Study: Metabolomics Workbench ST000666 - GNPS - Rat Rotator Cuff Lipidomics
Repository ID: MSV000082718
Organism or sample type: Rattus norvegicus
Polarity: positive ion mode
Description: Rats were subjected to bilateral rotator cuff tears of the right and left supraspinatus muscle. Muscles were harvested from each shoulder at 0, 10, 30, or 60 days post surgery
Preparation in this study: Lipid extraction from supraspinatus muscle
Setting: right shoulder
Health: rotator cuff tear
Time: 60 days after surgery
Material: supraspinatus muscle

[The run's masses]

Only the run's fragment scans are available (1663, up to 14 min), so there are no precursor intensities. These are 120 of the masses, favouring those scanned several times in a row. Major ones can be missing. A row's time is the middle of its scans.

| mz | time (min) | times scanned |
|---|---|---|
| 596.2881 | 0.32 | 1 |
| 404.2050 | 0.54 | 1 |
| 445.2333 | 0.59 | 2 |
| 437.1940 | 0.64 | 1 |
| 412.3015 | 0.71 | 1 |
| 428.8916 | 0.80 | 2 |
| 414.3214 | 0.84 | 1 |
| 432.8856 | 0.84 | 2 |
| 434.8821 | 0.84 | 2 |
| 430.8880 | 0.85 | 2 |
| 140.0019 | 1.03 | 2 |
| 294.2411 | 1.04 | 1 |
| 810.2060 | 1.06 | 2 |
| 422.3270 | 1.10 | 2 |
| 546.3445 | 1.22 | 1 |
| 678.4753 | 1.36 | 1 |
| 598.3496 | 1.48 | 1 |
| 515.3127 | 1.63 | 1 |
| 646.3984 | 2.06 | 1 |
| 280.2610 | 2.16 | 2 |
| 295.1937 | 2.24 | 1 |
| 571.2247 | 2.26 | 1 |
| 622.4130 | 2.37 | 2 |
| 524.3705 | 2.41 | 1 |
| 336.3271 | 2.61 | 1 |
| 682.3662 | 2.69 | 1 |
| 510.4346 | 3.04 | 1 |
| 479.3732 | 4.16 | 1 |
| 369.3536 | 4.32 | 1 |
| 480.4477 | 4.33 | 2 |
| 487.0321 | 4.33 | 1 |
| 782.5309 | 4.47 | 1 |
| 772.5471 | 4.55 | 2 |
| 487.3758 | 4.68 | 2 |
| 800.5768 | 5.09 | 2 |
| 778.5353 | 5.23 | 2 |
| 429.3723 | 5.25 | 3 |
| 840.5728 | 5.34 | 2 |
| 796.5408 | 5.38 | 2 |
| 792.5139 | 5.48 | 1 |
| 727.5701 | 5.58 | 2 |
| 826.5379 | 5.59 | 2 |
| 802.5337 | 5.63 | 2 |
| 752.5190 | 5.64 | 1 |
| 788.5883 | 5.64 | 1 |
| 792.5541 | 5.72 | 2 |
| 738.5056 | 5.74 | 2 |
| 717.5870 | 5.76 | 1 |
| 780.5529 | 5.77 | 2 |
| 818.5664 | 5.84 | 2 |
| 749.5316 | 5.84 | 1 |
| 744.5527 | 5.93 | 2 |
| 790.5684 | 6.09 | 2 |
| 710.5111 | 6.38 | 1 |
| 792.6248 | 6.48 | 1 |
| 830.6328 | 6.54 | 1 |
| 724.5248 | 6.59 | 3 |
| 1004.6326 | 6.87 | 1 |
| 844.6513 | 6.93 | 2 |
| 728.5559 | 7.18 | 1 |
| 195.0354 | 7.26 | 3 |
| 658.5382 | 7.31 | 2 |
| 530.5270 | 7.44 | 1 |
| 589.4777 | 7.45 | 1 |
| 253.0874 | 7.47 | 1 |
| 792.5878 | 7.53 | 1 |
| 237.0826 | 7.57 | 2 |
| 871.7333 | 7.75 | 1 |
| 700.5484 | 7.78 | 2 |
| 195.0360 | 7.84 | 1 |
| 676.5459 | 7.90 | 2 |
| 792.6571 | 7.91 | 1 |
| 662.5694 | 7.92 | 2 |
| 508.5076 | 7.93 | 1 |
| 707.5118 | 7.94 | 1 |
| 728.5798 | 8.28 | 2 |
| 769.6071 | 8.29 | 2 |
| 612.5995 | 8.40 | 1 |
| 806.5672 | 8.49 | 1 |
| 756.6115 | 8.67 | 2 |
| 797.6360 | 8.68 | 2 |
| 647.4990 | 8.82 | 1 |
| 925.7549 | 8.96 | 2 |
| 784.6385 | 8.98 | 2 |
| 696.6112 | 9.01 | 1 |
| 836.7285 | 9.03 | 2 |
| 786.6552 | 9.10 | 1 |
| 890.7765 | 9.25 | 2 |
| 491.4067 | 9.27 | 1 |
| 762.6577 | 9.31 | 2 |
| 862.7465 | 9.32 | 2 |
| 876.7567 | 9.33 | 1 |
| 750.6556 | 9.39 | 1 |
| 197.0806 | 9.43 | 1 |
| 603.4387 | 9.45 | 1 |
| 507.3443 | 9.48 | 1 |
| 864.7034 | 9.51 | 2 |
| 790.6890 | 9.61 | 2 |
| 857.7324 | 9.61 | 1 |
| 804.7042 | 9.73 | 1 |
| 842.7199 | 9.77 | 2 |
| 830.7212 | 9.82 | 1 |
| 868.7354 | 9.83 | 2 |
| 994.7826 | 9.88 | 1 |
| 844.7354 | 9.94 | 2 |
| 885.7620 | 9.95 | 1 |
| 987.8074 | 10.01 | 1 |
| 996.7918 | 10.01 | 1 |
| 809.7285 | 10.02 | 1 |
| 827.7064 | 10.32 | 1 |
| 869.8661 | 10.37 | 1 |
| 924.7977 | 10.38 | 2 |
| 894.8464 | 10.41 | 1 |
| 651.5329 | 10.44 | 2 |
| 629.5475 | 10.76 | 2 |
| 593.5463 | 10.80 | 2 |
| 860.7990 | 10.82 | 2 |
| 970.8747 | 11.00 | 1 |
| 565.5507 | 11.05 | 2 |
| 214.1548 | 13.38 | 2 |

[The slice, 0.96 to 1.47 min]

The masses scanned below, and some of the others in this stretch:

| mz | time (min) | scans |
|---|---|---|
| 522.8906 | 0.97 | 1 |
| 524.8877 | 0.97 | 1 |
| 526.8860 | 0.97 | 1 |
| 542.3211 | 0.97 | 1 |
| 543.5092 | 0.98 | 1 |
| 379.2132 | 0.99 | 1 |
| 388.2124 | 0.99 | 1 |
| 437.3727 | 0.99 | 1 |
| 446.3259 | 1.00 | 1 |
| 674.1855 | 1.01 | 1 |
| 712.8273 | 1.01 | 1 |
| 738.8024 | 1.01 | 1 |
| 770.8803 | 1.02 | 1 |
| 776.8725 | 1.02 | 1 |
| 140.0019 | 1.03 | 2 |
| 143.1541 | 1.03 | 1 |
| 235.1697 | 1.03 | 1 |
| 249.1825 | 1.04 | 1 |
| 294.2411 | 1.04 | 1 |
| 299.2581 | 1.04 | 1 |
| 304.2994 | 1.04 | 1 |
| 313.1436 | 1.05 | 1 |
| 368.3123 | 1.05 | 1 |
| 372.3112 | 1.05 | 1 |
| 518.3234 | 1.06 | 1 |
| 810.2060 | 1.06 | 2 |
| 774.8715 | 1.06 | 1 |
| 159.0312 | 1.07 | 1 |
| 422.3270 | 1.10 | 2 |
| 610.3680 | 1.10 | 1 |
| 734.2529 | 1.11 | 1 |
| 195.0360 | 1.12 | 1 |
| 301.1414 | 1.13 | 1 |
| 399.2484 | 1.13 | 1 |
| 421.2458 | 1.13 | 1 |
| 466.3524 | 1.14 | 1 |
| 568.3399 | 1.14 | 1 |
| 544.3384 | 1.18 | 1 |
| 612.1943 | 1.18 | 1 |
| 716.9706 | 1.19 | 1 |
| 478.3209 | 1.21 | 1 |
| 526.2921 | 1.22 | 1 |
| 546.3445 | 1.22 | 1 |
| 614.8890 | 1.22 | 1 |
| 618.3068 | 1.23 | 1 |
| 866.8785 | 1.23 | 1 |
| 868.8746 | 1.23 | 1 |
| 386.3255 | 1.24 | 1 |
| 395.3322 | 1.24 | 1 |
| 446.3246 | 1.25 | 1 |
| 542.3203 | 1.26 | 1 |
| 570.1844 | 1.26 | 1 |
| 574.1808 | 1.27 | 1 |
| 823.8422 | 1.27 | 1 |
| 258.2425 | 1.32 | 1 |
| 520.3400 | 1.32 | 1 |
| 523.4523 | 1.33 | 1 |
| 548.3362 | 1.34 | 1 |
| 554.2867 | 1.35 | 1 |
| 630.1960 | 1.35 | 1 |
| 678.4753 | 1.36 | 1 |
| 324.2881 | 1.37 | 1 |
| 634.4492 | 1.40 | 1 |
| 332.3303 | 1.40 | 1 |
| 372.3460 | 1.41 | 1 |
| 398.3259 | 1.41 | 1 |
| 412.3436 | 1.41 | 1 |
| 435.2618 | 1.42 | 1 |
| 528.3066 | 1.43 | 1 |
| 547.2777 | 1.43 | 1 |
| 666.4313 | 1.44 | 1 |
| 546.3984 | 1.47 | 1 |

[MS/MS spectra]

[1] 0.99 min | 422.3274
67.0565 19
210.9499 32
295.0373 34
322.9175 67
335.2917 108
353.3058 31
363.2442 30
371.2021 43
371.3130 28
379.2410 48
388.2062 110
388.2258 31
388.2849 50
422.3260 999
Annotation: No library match. Formula: undetermined.

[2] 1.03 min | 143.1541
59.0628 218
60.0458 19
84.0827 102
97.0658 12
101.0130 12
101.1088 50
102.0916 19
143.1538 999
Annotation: Best ion formula, uncertain: C8H19N2+. This spectrum alone may not be enough to confirm it.

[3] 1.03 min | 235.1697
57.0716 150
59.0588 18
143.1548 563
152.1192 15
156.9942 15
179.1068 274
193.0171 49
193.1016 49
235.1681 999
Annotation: The ion is C15H23O2+. This scan alone may not settle the call.

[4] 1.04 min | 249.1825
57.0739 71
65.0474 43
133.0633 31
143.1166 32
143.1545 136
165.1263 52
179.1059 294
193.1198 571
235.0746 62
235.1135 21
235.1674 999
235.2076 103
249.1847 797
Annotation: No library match. Formula: undetermined. Losses from the precursor: C4H8 to 193.1198. By mass alone: 143.1545 C8H19N2+.

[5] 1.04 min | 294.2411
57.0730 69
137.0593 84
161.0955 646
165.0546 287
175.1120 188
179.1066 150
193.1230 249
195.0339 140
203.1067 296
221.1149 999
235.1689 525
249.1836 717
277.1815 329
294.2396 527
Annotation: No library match. Formula: undetermined. Losses from the precursor: C2H7N to 249.1836, C3H9N to 235.1689.

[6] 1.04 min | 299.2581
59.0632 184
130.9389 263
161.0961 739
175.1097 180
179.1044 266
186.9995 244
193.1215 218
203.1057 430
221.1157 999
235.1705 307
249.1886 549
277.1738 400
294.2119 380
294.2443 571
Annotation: Best ion formula, uncertain: C18H35O3+. This scan alone may not settle the call. Some main peaks are unassigned, so the spectrum may be mixed.

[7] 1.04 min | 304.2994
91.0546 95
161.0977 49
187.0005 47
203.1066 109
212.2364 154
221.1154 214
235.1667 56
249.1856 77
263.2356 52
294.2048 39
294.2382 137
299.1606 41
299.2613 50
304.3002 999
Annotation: Best ion formula, uncertain: C21H38N+.

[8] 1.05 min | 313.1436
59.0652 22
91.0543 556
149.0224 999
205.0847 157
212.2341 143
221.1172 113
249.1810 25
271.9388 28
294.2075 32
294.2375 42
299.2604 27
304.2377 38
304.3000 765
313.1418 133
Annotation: Tentatively Benzyl butyl phthalate, CCCCOC(=O)c1ccccc1C(=O)OCc1ccccc1 or a related isomer (C19H20O4, [M+H]+). This scan alone may not settle the call.
Assigned peaks:
  91.0543: C7H7+
  149.0224: C8H5O3+
  205.0847: C12H13O3+
  221.1172: C13H17O3+
  313.1418: precursor

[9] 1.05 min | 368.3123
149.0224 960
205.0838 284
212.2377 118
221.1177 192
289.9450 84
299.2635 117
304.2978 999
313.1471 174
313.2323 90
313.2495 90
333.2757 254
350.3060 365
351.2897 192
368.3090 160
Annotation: Best ion formula, uncertain: C22H42NO3+. This scan alone may not settle the call.

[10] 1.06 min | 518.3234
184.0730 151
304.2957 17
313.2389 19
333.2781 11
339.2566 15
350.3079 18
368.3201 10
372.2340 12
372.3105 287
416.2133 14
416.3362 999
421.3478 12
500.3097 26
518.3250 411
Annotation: Best ion formula, uncertain: C26H49NO7P+.

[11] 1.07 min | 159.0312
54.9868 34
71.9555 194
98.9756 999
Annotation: Likely inorganic or metal-containing ion.

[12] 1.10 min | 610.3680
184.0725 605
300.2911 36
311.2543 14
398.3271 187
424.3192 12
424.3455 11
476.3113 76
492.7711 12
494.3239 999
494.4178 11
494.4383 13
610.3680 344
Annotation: Likely the lipid PC 21:1;O2 (C29H56NO10P, [M+H]+). This scan alone may not settle the call.
Assigned peaks:
  184.0725: C5H15NO4P+
  398.3271: C23H44NO4+
  476.3113: C24H47NO6P+
  494.3239: C24H49NO7P+
  610.3680: precursor

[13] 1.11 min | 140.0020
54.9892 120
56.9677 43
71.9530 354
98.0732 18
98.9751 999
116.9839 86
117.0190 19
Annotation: Likely inorganic or metal-containing ion.

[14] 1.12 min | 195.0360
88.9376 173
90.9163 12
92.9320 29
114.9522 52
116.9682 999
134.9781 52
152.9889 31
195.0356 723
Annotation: Likely inorganic or metal-containing ion.

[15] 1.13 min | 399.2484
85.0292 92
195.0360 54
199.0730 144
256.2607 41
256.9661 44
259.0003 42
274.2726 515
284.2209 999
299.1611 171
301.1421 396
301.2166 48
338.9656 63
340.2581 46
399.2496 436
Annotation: Best ion formula, uncertain: C18H40O7P+. This scan alone may not settle the call.

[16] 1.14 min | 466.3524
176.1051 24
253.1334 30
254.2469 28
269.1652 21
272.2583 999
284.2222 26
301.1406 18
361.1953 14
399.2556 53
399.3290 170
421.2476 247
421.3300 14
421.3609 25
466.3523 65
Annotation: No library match. Tentative formulas, best first: C27H48NO5+, score 0.26.

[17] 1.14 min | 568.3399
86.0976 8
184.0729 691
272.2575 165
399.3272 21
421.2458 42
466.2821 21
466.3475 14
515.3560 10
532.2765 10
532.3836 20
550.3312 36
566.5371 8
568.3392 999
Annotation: Best ion formula, uncertain: C30H51NO7P+. Likely class: Glycerophospholipids.
Assigned peaks:
  184.0729: C5H15NO4P+
  272.2575: C16H34NO2+
  550.3312: C30H49NO6P+
  568.3392: precursor

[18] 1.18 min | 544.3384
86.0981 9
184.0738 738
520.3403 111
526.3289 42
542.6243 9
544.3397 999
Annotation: Likely formula C28H50NO7P ([M+H]+, ion C28H51NO7P+). Likely class: Glycerophospholipids.
Assigned peaks:
  184.0738: C5H15NO4P+
  526.3289: C28H49NO6P+
  544.3397: precursor

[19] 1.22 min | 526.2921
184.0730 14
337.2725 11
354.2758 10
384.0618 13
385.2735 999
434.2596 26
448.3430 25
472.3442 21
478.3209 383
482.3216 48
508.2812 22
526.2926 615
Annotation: LPE 22:6, C27H44NO7P, [M+H]+; lysophosphatidylethanolamine by its class-specific fragments. Double-bond position and branching are not determined.
Assigned peaks:
  385.2735: C25H37O3+
  526.2926: precursor

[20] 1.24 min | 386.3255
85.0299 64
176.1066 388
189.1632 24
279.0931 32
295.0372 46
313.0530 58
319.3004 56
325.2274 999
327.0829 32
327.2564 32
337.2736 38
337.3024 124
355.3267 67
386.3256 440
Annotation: Best ion formula, uncertain: C22H44NO4+. This scan alone may not settle the call. Some main peaks are unassigned, so the spectrum may be mixed.

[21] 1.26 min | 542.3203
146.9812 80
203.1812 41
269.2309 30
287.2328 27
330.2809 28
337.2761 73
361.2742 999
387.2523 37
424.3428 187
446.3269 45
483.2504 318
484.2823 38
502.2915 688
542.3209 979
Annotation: Likely formula C26H50NO7P ([M+Na]+, ion C26H50NNaO7P+). Likely class: Glycerophospholipids. This scan alone may not settle the call.
Assigned peaks:
  146.9812: C2H5NaO4P+
  361.2742: C23H37O3+
  424.3428: C25H46NO4+
  483.2504: C23H41NaO7P+
  542.3209: precursor

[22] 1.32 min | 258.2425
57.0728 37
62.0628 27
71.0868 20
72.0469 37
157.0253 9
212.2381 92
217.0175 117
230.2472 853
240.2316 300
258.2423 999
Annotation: Likely formula C15H31NO2 ([M+H]+, ion C15H32NO2+).
Assigned peaks:
  212.2381: C14H30N+
  230.2472: C14H32NO+
  240.2316: C15H30NO+
  258.2423: precursor

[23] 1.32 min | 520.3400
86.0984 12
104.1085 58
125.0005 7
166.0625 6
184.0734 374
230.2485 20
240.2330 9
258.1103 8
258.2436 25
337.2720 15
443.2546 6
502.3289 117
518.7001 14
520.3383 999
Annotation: Elutes with scan 21, and the two masses fit one molecule, C26H50NO7P, as [M+Na]+ there and [M+H]+ here. [M+H]+ of LPC 18:2, C26H50NO7P; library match, given at the level the spectrum supports. Double-bond position and branching are not determined.
Assigned peaks:
  125.0005: C2H6O4P+
  184.0734: C5H15NO4P+
  258.1103: C8H21NO6P+
  337.2720: C21H37O3+
  443.2546: C23H40O6P+
  502.3289: C26H49NO6P+
  520.3383: precursor

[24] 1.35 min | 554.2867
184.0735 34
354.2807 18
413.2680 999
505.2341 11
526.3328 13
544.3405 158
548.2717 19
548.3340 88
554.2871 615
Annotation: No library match. Tentative formulas, best first: C35H40NO5+, score 0.12. Losses from the precursor: C2H8NO4P to 413.2680.

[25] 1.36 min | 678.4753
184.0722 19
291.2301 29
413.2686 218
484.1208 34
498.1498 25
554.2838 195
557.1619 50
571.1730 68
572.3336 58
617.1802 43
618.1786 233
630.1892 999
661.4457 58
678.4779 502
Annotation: Best ion formula, uncertain: C35H68NO11+. This scan alone may not settle the call. Some main peaks are unassigned, so the spectrum may be mixed.

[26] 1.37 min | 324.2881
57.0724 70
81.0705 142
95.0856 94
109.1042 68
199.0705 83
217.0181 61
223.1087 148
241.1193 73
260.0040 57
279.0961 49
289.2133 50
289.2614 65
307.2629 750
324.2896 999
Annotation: The ion is C20H38NO2+.
Assigned peaks:
  81.0705: C6H9+
  95.0856: C7H11+
  307.2629: C20H35O2+
  324.2896: precursor

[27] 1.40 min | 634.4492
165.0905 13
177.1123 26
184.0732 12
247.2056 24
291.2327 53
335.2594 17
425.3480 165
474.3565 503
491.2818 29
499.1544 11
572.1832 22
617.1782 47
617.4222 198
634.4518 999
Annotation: The ion is C33H64NO10+. This scan alone may not settle the call.
Assigned peaks:
  177.1123: C8H17O4+
  247.2056: C17H27O+
  291.2327: C19H31O2+
  491.2818: C24H43O10+
  617.4222: C33H61O10+
  634.4518: precursor

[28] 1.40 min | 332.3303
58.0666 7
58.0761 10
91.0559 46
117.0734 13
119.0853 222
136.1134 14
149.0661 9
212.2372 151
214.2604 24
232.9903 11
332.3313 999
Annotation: Tentatively Benzyl-dimethyl-tetradecylammonium, CCCCCCCCCCCCCC[N+](C)(C)Cc1ccccc1 or a related isomer (C23H42N, [M]+). This scan alone may not settle the call.
Assigned peaks:
  119.0853: C9H11+
  212.2372: C14H30N+
  332.3313: precursor
Ranked candidates for C23H42N [M]+:
  Benzyl-dimethyl-tetradecylammonium, CCCCCCCCCCCCCC[N+](C)(C)Cc1ccccc1 0.14
  dodecyl-[(3-ethylphenyl)methyl]-dimethylazanium, CCCCCCCCCCCC[N+](C)(C)Cc1cccc(CC)c1 0.06
  dodecyl-[(4-ethylphenyl)methyl]-dimethylazanium, CCCCCCCCCCCC[N+](C)(C)Cc1ccc(CC)cc1 0.03
  other 0.77

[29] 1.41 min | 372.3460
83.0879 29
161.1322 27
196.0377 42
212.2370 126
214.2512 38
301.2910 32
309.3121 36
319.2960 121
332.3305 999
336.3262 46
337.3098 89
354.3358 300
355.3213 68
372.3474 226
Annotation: The ion is C22H46NO3+.

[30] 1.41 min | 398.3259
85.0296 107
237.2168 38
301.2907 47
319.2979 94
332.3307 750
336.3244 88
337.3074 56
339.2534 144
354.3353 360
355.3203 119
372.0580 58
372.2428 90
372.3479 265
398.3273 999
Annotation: Best ion formula, uncertain: C23H44NO4+.

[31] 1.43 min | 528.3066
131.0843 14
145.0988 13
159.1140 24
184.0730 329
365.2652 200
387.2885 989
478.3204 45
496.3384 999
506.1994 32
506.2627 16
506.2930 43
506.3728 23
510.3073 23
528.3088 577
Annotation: Best ion formula, uncertain: C27H47NO7P+. This scan alone may not settle the call.
Assigned peaks:
  184.0730: C5H15NO4P+
  387.2885: C25H39O3+
  528.3088: precursor

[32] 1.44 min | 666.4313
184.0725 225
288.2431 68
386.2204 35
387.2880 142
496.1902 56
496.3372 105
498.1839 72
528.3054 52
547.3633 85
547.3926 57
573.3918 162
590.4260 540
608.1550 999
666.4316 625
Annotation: Best ion formula, uncertain: C33H65NO10P+. This scan alone may not settle the call.

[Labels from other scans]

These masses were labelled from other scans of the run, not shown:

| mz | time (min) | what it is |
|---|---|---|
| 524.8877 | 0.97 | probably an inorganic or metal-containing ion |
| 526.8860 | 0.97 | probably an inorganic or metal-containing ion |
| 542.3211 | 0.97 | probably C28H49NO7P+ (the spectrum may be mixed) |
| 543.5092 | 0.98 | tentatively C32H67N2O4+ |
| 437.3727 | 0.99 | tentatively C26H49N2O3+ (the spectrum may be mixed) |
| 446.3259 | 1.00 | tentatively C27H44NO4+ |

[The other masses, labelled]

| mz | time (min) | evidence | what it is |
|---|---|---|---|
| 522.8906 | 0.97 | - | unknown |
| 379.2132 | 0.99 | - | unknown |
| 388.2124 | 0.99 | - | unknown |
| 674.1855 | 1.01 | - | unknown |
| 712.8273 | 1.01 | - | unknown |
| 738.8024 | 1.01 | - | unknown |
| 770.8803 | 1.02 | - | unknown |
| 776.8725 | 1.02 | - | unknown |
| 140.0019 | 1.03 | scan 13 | probably an inorganic or metal-containing ion |
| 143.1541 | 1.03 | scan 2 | tentatively C8H19N2+ |
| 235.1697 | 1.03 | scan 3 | probably C15H23O2+ |
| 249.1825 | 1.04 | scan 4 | unknown |
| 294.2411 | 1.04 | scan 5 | unknown |
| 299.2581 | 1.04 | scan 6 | tentatively C18H35O3+ (the spectrum may be mixed) |
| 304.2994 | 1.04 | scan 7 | tentatively C21H38N+ |
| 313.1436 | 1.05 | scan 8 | tentatively Benzyl butyl phthalate or an isomer, C19H20O4 [M+H]+, usually a lab contaminant |
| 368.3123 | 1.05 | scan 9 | tentatively C22H42NO3+ |
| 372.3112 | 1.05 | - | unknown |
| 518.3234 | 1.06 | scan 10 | tentatively C26H49NO7P+ |
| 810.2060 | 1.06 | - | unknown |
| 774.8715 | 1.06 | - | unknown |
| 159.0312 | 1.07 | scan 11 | probably an inorganic or metal-containing ion |
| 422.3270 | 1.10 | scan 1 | unknown |
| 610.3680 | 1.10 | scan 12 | likely PC 21:1;O2, C29H56NO10P [M+H]+ |
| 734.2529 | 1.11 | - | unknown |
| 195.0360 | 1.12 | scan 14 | probably an inorganic or metal-containing ion |
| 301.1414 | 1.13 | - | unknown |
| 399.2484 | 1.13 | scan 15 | tentatively C18H40O7P+ |
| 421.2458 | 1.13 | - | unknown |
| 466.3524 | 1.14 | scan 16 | unknown |
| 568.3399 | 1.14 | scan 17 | tentatively C30H51NO7P+ |
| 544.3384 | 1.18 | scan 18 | probably C28H50NO7P [M+H]+ |
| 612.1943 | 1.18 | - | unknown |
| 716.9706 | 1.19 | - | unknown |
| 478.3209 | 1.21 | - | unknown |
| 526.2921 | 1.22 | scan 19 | LPE 22:6, C27H44NO7P [M+H]+ |
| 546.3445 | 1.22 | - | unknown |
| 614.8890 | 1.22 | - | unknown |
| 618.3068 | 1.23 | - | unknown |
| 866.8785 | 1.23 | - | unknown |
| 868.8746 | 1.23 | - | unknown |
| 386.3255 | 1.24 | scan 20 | tentatively C22H44NO4+ (the spectrum may be mixed) |
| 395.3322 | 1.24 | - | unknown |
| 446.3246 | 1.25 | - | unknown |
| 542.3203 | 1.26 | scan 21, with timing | probably [M+Na]+ of the molecule that gives 520.3400 (putatively LPC 18:2) |
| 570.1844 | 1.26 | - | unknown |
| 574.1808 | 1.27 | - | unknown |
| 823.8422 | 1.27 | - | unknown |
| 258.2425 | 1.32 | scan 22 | probably C15H31NO2 [M+H]+ |
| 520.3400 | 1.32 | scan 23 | putatively LPC 18:2, C26H50NO7P [M+H]+ |
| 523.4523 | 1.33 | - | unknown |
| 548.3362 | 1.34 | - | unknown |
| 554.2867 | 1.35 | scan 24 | unknown |
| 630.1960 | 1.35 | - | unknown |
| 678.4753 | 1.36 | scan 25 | tentatively C35H68NO11+ (the spectrum may be mixed) |
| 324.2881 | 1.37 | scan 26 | C20H38NO2+ |
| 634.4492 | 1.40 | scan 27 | probably C33H64NO10+ |
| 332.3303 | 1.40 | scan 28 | tentatively Benzyl-dimethyl-tetradecylammonium or an isomer, C23H42N [M]+, usually a lab contaminant |
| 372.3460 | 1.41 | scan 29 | probably C22H46NO3+ |
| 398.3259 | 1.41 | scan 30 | tentatively C23H44NO4+ |
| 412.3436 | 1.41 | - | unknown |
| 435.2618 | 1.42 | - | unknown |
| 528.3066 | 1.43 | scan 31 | tentatively C27H47NO7P+ |
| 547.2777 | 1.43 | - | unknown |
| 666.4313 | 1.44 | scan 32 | tentatively C33H65NO10P+ |
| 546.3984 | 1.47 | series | probably a PEG-type polymer or detergent, one of a series 44.026 Da apart in neutral mass |

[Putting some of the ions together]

- At 1.32 min, 2 masses probably come from one molecule, putatively LPC 18:2 (C26H50NO7P): 520.3400 [M+H]+ and 542.3203 [M+Na]+.